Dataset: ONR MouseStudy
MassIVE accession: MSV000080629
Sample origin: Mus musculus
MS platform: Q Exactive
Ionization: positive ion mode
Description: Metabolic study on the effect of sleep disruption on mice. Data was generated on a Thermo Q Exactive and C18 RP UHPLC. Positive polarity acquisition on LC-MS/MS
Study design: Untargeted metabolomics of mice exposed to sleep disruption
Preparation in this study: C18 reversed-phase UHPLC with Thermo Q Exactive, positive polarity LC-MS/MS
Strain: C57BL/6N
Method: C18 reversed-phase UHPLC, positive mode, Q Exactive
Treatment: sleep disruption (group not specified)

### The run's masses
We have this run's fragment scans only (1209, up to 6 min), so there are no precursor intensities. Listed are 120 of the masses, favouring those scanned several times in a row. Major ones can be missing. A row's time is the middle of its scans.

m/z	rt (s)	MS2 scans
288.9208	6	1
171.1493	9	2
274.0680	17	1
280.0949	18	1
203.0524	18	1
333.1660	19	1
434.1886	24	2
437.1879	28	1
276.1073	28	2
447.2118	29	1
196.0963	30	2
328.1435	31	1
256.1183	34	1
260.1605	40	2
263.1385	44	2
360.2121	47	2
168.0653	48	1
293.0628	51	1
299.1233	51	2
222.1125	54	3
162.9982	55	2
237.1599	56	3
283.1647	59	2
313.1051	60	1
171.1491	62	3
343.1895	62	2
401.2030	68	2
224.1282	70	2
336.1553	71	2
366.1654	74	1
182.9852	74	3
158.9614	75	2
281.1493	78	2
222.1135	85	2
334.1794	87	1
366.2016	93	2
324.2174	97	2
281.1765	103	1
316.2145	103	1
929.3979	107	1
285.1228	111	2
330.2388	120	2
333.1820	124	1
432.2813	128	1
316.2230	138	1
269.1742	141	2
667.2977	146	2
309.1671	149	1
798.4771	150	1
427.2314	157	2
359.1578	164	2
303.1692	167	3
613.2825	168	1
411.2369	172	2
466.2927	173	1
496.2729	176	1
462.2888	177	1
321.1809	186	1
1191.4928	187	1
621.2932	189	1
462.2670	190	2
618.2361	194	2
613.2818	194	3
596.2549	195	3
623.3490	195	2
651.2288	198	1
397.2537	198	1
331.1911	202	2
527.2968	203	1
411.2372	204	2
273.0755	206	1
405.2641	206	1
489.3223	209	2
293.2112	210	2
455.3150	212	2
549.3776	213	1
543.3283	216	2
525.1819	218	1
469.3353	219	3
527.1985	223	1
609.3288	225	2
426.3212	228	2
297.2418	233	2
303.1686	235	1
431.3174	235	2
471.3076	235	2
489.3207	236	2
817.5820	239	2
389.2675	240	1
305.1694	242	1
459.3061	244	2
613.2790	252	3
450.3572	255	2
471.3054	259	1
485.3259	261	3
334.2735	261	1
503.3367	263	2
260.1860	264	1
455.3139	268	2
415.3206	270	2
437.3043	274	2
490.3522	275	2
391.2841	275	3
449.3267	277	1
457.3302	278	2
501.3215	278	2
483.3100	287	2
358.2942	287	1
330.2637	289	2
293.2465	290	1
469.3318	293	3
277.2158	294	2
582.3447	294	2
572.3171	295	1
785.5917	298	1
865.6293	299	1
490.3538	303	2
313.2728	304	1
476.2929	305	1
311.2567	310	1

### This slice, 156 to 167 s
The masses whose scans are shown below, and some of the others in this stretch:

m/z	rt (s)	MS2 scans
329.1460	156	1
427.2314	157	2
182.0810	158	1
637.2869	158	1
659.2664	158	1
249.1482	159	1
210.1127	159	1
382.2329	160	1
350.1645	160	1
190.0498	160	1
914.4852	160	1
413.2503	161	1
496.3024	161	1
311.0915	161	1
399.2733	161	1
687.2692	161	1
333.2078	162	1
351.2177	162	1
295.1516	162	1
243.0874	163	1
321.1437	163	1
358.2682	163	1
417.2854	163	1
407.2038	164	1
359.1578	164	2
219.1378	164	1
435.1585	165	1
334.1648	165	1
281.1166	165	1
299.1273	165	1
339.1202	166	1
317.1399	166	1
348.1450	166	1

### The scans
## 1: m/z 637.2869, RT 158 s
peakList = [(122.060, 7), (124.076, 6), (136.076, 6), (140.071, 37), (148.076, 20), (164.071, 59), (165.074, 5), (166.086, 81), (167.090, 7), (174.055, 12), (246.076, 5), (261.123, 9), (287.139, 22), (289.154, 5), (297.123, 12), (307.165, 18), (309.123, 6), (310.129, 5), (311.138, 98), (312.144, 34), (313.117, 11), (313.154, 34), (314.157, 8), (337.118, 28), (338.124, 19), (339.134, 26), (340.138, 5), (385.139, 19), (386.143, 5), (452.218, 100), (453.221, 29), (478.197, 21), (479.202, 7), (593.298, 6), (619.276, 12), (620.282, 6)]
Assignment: Ion formula probably C33H41N4O9+. Confidence 0.74.
Assigned peaks:
- 122.060 C7H8NO+
- 124.076 C7H10NO+
- 136.076 C8H10NO+
- 140.071 C7H10NO2+
- 148.076 C9H10NO+
- 164.071 C9H10NO2+
- 166.086 C9H12NO2+
- 174.055 C10H8NO2+
- 246.076 C13H12NO4+
- 261.123 C14H17N2O3+
- 287.139 C16H19N2O3+
- 289.154 C16H21N2O3+
- 297.123 C17H17N2O3+
- 307.165 C16H23N2O4+
- 309.123 C18H17N2O3+
- 310.129 C15H20NO6+
- 311.138 C18H19N2O3+
- 313.117 C17H17N2O4+
- 313.154 C18H21N2O3+
- 337.118 C19H17N2O4+
- 338.124 C16H20NO7+
- 339.134 C19H19N2O4+
- 385.139 C20H21N2O6+
- 452.218 C25H30N3O5+
- 478.197 C26H28N3O6+
- 593.298 C32H41N4O7+ (CO2 lost)
- 619.276 C33H39N4O8+ (H2O lost)

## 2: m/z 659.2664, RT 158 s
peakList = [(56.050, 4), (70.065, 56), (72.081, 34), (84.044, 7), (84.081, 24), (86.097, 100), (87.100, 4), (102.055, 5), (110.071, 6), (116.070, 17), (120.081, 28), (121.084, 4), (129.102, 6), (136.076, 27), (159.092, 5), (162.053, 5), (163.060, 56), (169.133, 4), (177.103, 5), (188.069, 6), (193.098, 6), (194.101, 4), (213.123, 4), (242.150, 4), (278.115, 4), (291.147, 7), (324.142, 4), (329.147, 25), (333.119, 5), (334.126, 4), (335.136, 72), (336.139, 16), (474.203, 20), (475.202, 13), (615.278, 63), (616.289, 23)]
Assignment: Ion formula probably C33H40N4NaO9+. Another ion of the same compound would help confirm this. Confidence 0.66.
Assigned peaks:
- 56.050 C3H6N+
- 70.065 C4H8N+
- 72.081 C4H10N+
- 84.044 C4H6NO+
- 84.081 C5H10N+
- 86.097 C5H12N+
- 102.055 C4H8NO2+
- 110.071 C5H8N3+
- 116.070 C5H10NO2+
- 120.081 C8H10N+
- 129.102 C6H13N2O+
- 136.076 C8H10NO+
- 159.092 C10H11N2+
- 162.053 C7H9NNaO2+
- 169.133 C9H17N2O+
- 177.103 C10H13N2O+
- 188.069 C9H11NNaO2+
- 213.123 C10H17N2O3+
- 242.150 C11H20N3O3+
- 615.278 C32H40N4NaO7+ (CO2 lost)

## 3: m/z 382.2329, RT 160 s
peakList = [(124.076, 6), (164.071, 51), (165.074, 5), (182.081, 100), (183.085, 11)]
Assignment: Ranked ion formulas (unconfirmed): C19H32N3O5+ 0.55. The first would be C19H31N3O5 as [M+H]+. Under C19H32N3O5+: fragments: 182.081 C9H12NO3+, 164.071 C9H10NO2+, 124.076 C7H10NO+.

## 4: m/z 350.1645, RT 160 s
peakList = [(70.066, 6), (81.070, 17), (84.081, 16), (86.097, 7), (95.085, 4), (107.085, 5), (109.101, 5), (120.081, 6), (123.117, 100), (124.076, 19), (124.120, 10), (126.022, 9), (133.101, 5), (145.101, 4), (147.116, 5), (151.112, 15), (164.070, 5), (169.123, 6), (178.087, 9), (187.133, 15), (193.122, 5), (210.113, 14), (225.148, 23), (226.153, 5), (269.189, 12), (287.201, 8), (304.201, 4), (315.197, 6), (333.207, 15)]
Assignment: Small ions: 123.117 C9H15+, 120.081 C8H10N+, 107.085 C8H11+, 86.097 C5H12N+, 84.081 C5H10N+, 81.070 C6H9+, 70.066 C4H8N+. Often a marker: 84.081 (lysine or pipecolate immonium); isomers are possible.

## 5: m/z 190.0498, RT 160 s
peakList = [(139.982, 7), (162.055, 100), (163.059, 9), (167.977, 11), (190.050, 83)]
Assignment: [M+H]+ of C10H7NO3; probably Kynurenic acid, O=C(O)c1cc(=O)c2ccccc2[nH]1 or a near isomer. Confidence 0.75.
Assigned peaks:
- 162.055 C9H8NO2+ (CO lost)
- 190.050 C10H8NO3+ precursor
Possible structures for C10H7NO3 [M+H]+ (probability):
- Kynurenic acid, O=C(O)c1cc(=O)c2ccccc2[nH]1 (0.38)
- none of these (0.62)

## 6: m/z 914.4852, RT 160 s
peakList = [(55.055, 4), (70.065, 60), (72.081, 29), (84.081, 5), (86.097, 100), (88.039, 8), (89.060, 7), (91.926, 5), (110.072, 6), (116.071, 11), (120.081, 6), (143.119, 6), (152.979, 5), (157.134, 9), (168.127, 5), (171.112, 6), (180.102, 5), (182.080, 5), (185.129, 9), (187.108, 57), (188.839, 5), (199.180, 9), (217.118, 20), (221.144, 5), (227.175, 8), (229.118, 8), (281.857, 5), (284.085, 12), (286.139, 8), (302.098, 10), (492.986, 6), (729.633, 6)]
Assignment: Ion formula probably C40H68N9O15+. A better scan would help confirm this. Confidence 0.76.
Assigned peaks:
- 55.055 C4H7+
- 70.065 C4H8N+
- 72.081 C4H10N+
- 84.081 C5H10N+
- 86.097 C5H12N+
- 88.039 C3H6NO2+
- 89.060 C4H9O2+
- 110.072 C5H8N3+
- 116.071 C5H10NO2+
- 120.081 C8H10N+
- 143.119 C7H15N2O+
- 157.134 C8H17N2O+
- 171.112 C8H15N2O2+
- 180.102 C10H14NO2+
- 182.080 C9H12NO3+
- 185.129 C9H17N2O2+
- 187.108 C8H15N2O3+
- 199.180 C11H23N2O+
- 217.118 C9H17N2O4+
- 227.175 C12H23N2O2+
- 229.118 C10H17N2O4+

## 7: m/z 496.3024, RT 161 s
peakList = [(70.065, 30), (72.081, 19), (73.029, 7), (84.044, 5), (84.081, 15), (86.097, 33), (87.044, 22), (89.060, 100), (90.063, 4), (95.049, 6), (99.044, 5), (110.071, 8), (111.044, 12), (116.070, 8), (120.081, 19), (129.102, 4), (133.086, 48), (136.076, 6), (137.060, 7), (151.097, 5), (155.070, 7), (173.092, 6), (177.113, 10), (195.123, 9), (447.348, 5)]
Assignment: Ranked ion formulas (unconfirmed): C23H47NO8P+ 0.35. Small ions: 136.076 C8H10NO+, 120.081 C8H10N+, 116.070 C5H10NO2+, 89.060 C4H9O2+, 87.044 C4H7O2+, 86.097 C5H12N+, 84.081 C5H10N+, 84.044 C4H6NO+, 73.029 C3H5O2+, 72.081 C4H10N+, 70.065 C4H8N+. Often a marker: 120.081 (phenylalanine immonium), 89.060 (polyethylene glycol unit), 86.097 (leucine or isoleucine immonium); isomers are possible.

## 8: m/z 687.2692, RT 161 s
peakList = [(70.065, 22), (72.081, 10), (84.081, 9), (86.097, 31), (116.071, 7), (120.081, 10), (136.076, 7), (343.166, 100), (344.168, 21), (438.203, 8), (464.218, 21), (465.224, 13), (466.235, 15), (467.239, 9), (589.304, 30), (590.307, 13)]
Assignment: Small ions: 120.081 C8H10N+, 116.071 C5H10NO2+, 86.097 C5H12N+, 84.081 C5H10N+, 72.081 C4H10N+, 70.065 C4H8N+. Often a marker: 86.097 (leucine or isoleucine immonium), 70.065 (proline immonium); isomers are possible.

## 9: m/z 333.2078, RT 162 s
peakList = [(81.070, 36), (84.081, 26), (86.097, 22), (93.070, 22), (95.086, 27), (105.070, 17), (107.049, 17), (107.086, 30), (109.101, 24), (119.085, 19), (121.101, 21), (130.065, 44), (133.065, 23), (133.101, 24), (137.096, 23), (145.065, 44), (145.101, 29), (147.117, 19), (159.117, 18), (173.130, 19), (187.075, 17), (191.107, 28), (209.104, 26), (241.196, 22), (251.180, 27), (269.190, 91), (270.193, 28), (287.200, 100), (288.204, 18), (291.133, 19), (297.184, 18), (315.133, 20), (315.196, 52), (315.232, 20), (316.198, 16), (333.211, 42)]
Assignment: Small ions: 159.117 C12H15+, 147.117 C11H15+, 145.101 C11H13+, 130.065 C9H8N+, 119.085 C9H11+, 109.101 C8H13+, 107.086 C8H11+, 105.070 C8H9+, 95.086 C7H11+, 93.070 C7H9+, 86.097 C5H12N+, 84.081 C5H10N+, 81.070 C6H9+. Often a marker: 130.065 (indole methylene), 86.097 (leucine or isoleucine immonium), 84.081 (lysine or pipecolate immonium); isomers are possible.

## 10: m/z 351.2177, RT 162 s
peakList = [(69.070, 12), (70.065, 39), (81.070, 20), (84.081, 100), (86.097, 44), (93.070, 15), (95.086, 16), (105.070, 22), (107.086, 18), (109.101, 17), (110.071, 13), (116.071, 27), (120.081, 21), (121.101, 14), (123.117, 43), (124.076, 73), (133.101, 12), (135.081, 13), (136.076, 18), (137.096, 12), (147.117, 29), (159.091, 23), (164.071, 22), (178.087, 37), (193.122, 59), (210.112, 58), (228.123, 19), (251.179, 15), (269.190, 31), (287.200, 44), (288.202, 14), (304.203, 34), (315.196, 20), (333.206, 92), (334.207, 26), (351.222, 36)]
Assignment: Precursor loses 2 H2O to 315.196. Small ions: 159.091 C10H11N2+, 147.117 C11H15+, 123.117 C9H15+, 120.081 C8H10N+, 116.071 C5H10NO2+, 109.101 C8H13+, 107.086 C8H11+, 105.070 C8H9+, 95.086 C7H11+, 93.070 C7H9+, 86.097 C5H12N+, 84.081 C5H10N+, 81.070 C6H9+, 70.065 C4H8N+, 69.070 C5H9+. Often a marker: 159.091 (tryptophan immonium), 120.081 (phenylalanine immonium), 86.097 (leucine or isoleucine immonium); isomers are possible.

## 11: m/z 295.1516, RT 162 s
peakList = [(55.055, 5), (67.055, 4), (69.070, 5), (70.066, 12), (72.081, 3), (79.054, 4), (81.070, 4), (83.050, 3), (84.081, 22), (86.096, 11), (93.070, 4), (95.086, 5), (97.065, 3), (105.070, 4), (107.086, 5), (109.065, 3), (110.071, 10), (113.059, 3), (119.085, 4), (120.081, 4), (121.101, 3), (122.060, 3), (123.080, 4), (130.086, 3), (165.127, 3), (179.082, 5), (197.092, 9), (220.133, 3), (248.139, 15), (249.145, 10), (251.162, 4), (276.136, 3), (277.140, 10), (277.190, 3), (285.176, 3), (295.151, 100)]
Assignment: Precursor loses H2O to 277.140, CO2 to 251.162, CH2O2 to 249.145. Small ions: 120.081 C8H10N+, 119.085 C9H11+, 107.086 C8H11+, 105.070 C8H9+, 95.086 C7H11+, 93.070 C7H9+, 86.096 C5H12N+, 84.081 C5H10N+, 83.050 C5H7O+, 81.070 C6H9+, 79.054 C6H7+, 72.081 C4H10N+, 70.066 C4H8N+, 69.070 C5H9+, 67.055 C5H7+, 55.055 C4H7+. Often a marker: 120.081 (phenylalanine immonium), 86.096 (leucine or isoleucine immonium), 84.081 (lysine or pipecolate immonium); isomers are possible.

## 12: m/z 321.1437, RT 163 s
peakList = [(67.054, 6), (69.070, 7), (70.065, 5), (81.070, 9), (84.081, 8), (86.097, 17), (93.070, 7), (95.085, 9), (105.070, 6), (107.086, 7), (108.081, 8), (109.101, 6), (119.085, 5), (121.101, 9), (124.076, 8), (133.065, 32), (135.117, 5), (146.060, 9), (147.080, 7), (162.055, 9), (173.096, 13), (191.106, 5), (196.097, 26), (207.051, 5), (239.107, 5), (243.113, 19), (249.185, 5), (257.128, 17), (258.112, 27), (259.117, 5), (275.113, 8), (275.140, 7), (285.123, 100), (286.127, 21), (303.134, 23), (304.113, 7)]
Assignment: Ion formula probably C16H21N2O5+. Confidence 0.78.
Assigned peaks:
- 67.054 C5H7+
- 69.070 C5H9+
- 70.065 C4H8N+
- 81.070 C6H9+
- 84.081 C5H10N+
- 86.097 C5H12N+
- 93.070 C7H9+
- 95.085 C7H11+
- 105.070 C8H9+
- 107.086 C8H11+
- 108.081 C7H10N+
- 109.101 C8H13+
- 119.085 C9H11+
- 124.076 C7H10NO+
- 133.065 C9H9O+
- 135.117 C10H15+
- 146.060 C9H8NO+
- 147.080 C10H11O+
- 162.055 C9H8NO2+
- 173.096 C12H13O+
- 191.106 C12H15O2+
- 196.097 C10H14NO3+
- 243.113 C14H15N2O2+ (C2H6O3 lost)
- 257.128 C15H17N2O2+ (CH2O2 + H2O lost)
- 258.112 C15H16NO3+ (CH5NO2 lost)
- 275.140 C15H19N2O3+ (CH2O2 lost)
- 285.123 C16H17N2O3+ (2 H2O lost)
- 303.134 C16H19N2O4+ (H2O lost)

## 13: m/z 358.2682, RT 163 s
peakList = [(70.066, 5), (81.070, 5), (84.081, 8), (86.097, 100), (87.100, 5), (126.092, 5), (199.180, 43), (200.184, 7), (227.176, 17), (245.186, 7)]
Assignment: C18H36N3O4+; most likely C18H35N3O4 as [M+H]+. No structure assigned. Confidence 0.95.
Assigned peaks:
- 70.066 C4H8N+
- 81.070 C6H9+
- 84.081 C5H10N+
- 86.097 C5H12N+
- 126.092 C7H12NO+
- 199.180 C11H23N2O+
- 227.176 C12H23N2O2+
- 245.186 C12H25N2O3+
Possible structures for C18H35N3O4 [M+H]+ (probability):
- Leu-leu-leu, CC(C)CC(N)C(=O)NC(CC(C)C)C(=O)NC(CC(C)C)C(=O)O (0.15)
- Ile-Ile-Ile, CCC(C)C(N)C(=O)NC(C(=O)NC(C(=O)O)C(C)CC)C(C)CC (0.04)
- none of these (0.81)

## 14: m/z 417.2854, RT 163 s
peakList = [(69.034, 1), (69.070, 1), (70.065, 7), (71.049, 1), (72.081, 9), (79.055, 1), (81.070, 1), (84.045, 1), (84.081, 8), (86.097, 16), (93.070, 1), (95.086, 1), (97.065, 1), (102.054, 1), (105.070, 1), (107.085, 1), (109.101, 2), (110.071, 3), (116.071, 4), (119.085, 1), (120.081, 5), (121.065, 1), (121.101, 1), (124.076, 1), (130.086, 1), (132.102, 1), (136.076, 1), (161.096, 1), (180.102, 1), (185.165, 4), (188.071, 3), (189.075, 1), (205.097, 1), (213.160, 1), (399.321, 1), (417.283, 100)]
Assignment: Ranked ion formulas (unconfirmed): C23H37N4O3+ 0.15. Small ions: 120.081 C8H10N+, 119.085 C9H11+, 116.071 C5H10NO2+, 109.101 C8H13+, 107.085 C8H11+, 105.070 C8H9+, 102.054 C4H8NO2+, 95.086 C7H11+, 93.070 C7H9+, 86.097 C5H12N+, 84.081 C5H10N+, 84.045 C4H6NO+, 81.070 C6H9+, 79.055 C6H7+, 72.081 C4H10N+, 70.065 C4H8N+, 69.070 C5H9+. Often a marker: 120.081 (phenylalanine immonium), 86.097 (leucine or isoleucine immonium), 84.081 (lysine or pipecolate immonium); isomers are possible.

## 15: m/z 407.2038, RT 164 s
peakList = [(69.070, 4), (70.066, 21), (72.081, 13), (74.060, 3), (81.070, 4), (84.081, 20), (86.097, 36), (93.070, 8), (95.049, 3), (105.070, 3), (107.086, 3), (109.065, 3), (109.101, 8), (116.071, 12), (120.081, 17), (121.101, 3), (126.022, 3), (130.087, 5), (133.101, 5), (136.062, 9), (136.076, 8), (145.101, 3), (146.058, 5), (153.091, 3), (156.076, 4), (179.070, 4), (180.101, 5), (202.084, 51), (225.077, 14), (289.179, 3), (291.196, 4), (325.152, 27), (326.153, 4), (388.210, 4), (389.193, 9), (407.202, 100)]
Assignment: Ranked ion formulas (unconfirmed): C18H27N6O5+ 0.24. Precursor loses H2O to 389.193. Small ions: 156.076 C6H10N3O2+, 145.101 C11H13+, 130.087 C6H12NO2+, 120.081 C8H10N+, 116.071 C5H10NO2+, 109.101 C8H13+, 107.086 C8H11+, 105.070 C8H9+, 93.070 C7H9+, 86.097 C5H12N+, 84.081 C5H10N+, 81.070 C6H9+, 74.060 C3H8NO+, 72.081 C4H10N+, 70.066 C4H8N+, 69.070 C5H9+. Often a marker: 120.081 (phenylalanine immonium), 86.097 (leucine or isoleucine immonium), 84.081 (lysine or pipecolate immonium); isomers are possible.

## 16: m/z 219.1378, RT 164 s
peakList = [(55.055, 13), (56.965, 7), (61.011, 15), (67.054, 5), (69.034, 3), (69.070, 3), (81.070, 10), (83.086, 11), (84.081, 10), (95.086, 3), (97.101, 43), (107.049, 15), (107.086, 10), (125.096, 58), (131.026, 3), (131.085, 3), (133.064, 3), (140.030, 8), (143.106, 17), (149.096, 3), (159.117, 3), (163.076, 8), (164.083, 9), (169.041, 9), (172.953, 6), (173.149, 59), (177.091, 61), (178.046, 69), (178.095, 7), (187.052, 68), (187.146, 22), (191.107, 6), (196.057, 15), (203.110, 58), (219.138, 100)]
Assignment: Precursor loses C3H6 to 177.091, C4H8 to 163.076. Small ions: 107.086 C8H11+, 97.101 C7H13+, 84.081 C5H10N+, 83.086 C6H11+, 81.070 C6H9+, 69.070 C5H9+, 67.054 C5H7+, 55.055 C4H7+.

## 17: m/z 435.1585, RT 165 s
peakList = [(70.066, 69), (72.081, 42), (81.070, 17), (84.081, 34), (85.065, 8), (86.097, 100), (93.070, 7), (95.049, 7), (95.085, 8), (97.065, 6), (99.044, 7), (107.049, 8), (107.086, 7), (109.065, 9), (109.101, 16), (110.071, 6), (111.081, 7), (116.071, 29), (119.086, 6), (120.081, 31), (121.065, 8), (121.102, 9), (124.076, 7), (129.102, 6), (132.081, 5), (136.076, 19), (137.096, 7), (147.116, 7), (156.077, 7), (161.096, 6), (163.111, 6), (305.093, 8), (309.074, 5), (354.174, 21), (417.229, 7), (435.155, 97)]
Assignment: Ion formula probably C19H28N2NaO6S+. Another ion of the same compound would help confirm this. Confidence 0.62.
Assigned peaks:
- 70.066 C4H8N+
- 72.081 C4H10N+
- 81.070 C6H9+
- 84.081 C5H10N+
- 85.065 C5H9O+
- 86.097 C5H12N+
- 93.070 C7H9+
- 95.049 C6H7O+
- 95.085 C7H11+
- 97.065 C6H9O+
- 99.044 C5H7O2+
- 107.049 C7H7O+
- 107.086 C8H11+
- 109.065 C7H9O+
- 109.101 C8H13+
- 111.081 C7H11O+
- 116.071 C5H10NO2+
- 119.086 C9H11+
- 120.081 C8H10N+
- 121.065 C8H9O+
- 124.076 C7H10NO+
- 129.102 C6H13N2O+
- 132.081 C9H10N+
- 136.076 C8H10NO+
- 137.096 C9H13O+
- 161.096 C11H13O+
- 163.111 C11H15O+
- 305.093 C13H18N2NaO3S+
- 354.174 C18H28NO4S+ (CNNaO2 lost)
- 435.155 C19H28N2NaO6S+ precursor

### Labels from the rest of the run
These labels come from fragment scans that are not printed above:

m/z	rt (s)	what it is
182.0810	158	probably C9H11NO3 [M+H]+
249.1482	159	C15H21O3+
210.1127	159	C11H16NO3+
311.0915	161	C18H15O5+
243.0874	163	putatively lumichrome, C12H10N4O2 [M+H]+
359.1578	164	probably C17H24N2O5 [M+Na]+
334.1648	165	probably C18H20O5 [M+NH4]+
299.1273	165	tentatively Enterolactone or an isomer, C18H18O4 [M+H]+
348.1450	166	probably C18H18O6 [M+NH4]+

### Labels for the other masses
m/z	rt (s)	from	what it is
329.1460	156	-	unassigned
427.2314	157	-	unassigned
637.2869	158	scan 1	tentatively C33H41N4O9+
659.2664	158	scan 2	tentatively C33H40N4NaO9+
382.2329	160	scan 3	unassigned
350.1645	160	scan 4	unassigned
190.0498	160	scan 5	likely Kynurenic acid or an isomer, C10H7NO3 [M+H]+
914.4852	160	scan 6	tentatively C40H68N9O15+
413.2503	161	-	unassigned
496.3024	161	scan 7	unassigned
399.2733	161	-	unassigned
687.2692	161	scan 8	unassigned
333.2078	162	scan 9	unassigned
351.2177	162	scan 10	unassigned
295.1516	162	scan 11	unassigned
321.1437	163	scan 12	tentatively C16H21N2O5+
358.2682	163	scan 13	probably C18H35N3O4 [M+H]+
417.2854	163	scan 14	unassigned
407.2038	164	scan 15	unassigned
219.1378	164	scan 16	unassigned
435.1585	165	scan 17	tentatively C19H28N2NaO6S+
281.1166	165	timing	probably [M+H-H2O]+ of the molecule that gives 299.1273 (tentatively Enterolactone or an isomer)
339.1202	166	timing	probably [M+Na]+ of the molecule that gives 334.1648 (C18H20O5)
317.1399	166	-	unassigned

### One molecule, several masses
- At 165 s, 2 masses probably come from one molecule, C18H20O5: 334.1648 [M+NH4]+ and 339.1202 [M+Na]+.
- At 165 s, 2 masses probably come from one molecule, tentatively Enterolactone or an isomer (C18H18O4): 299.1273 [M+H]+ and 281.1166 [M+H-H2O]+.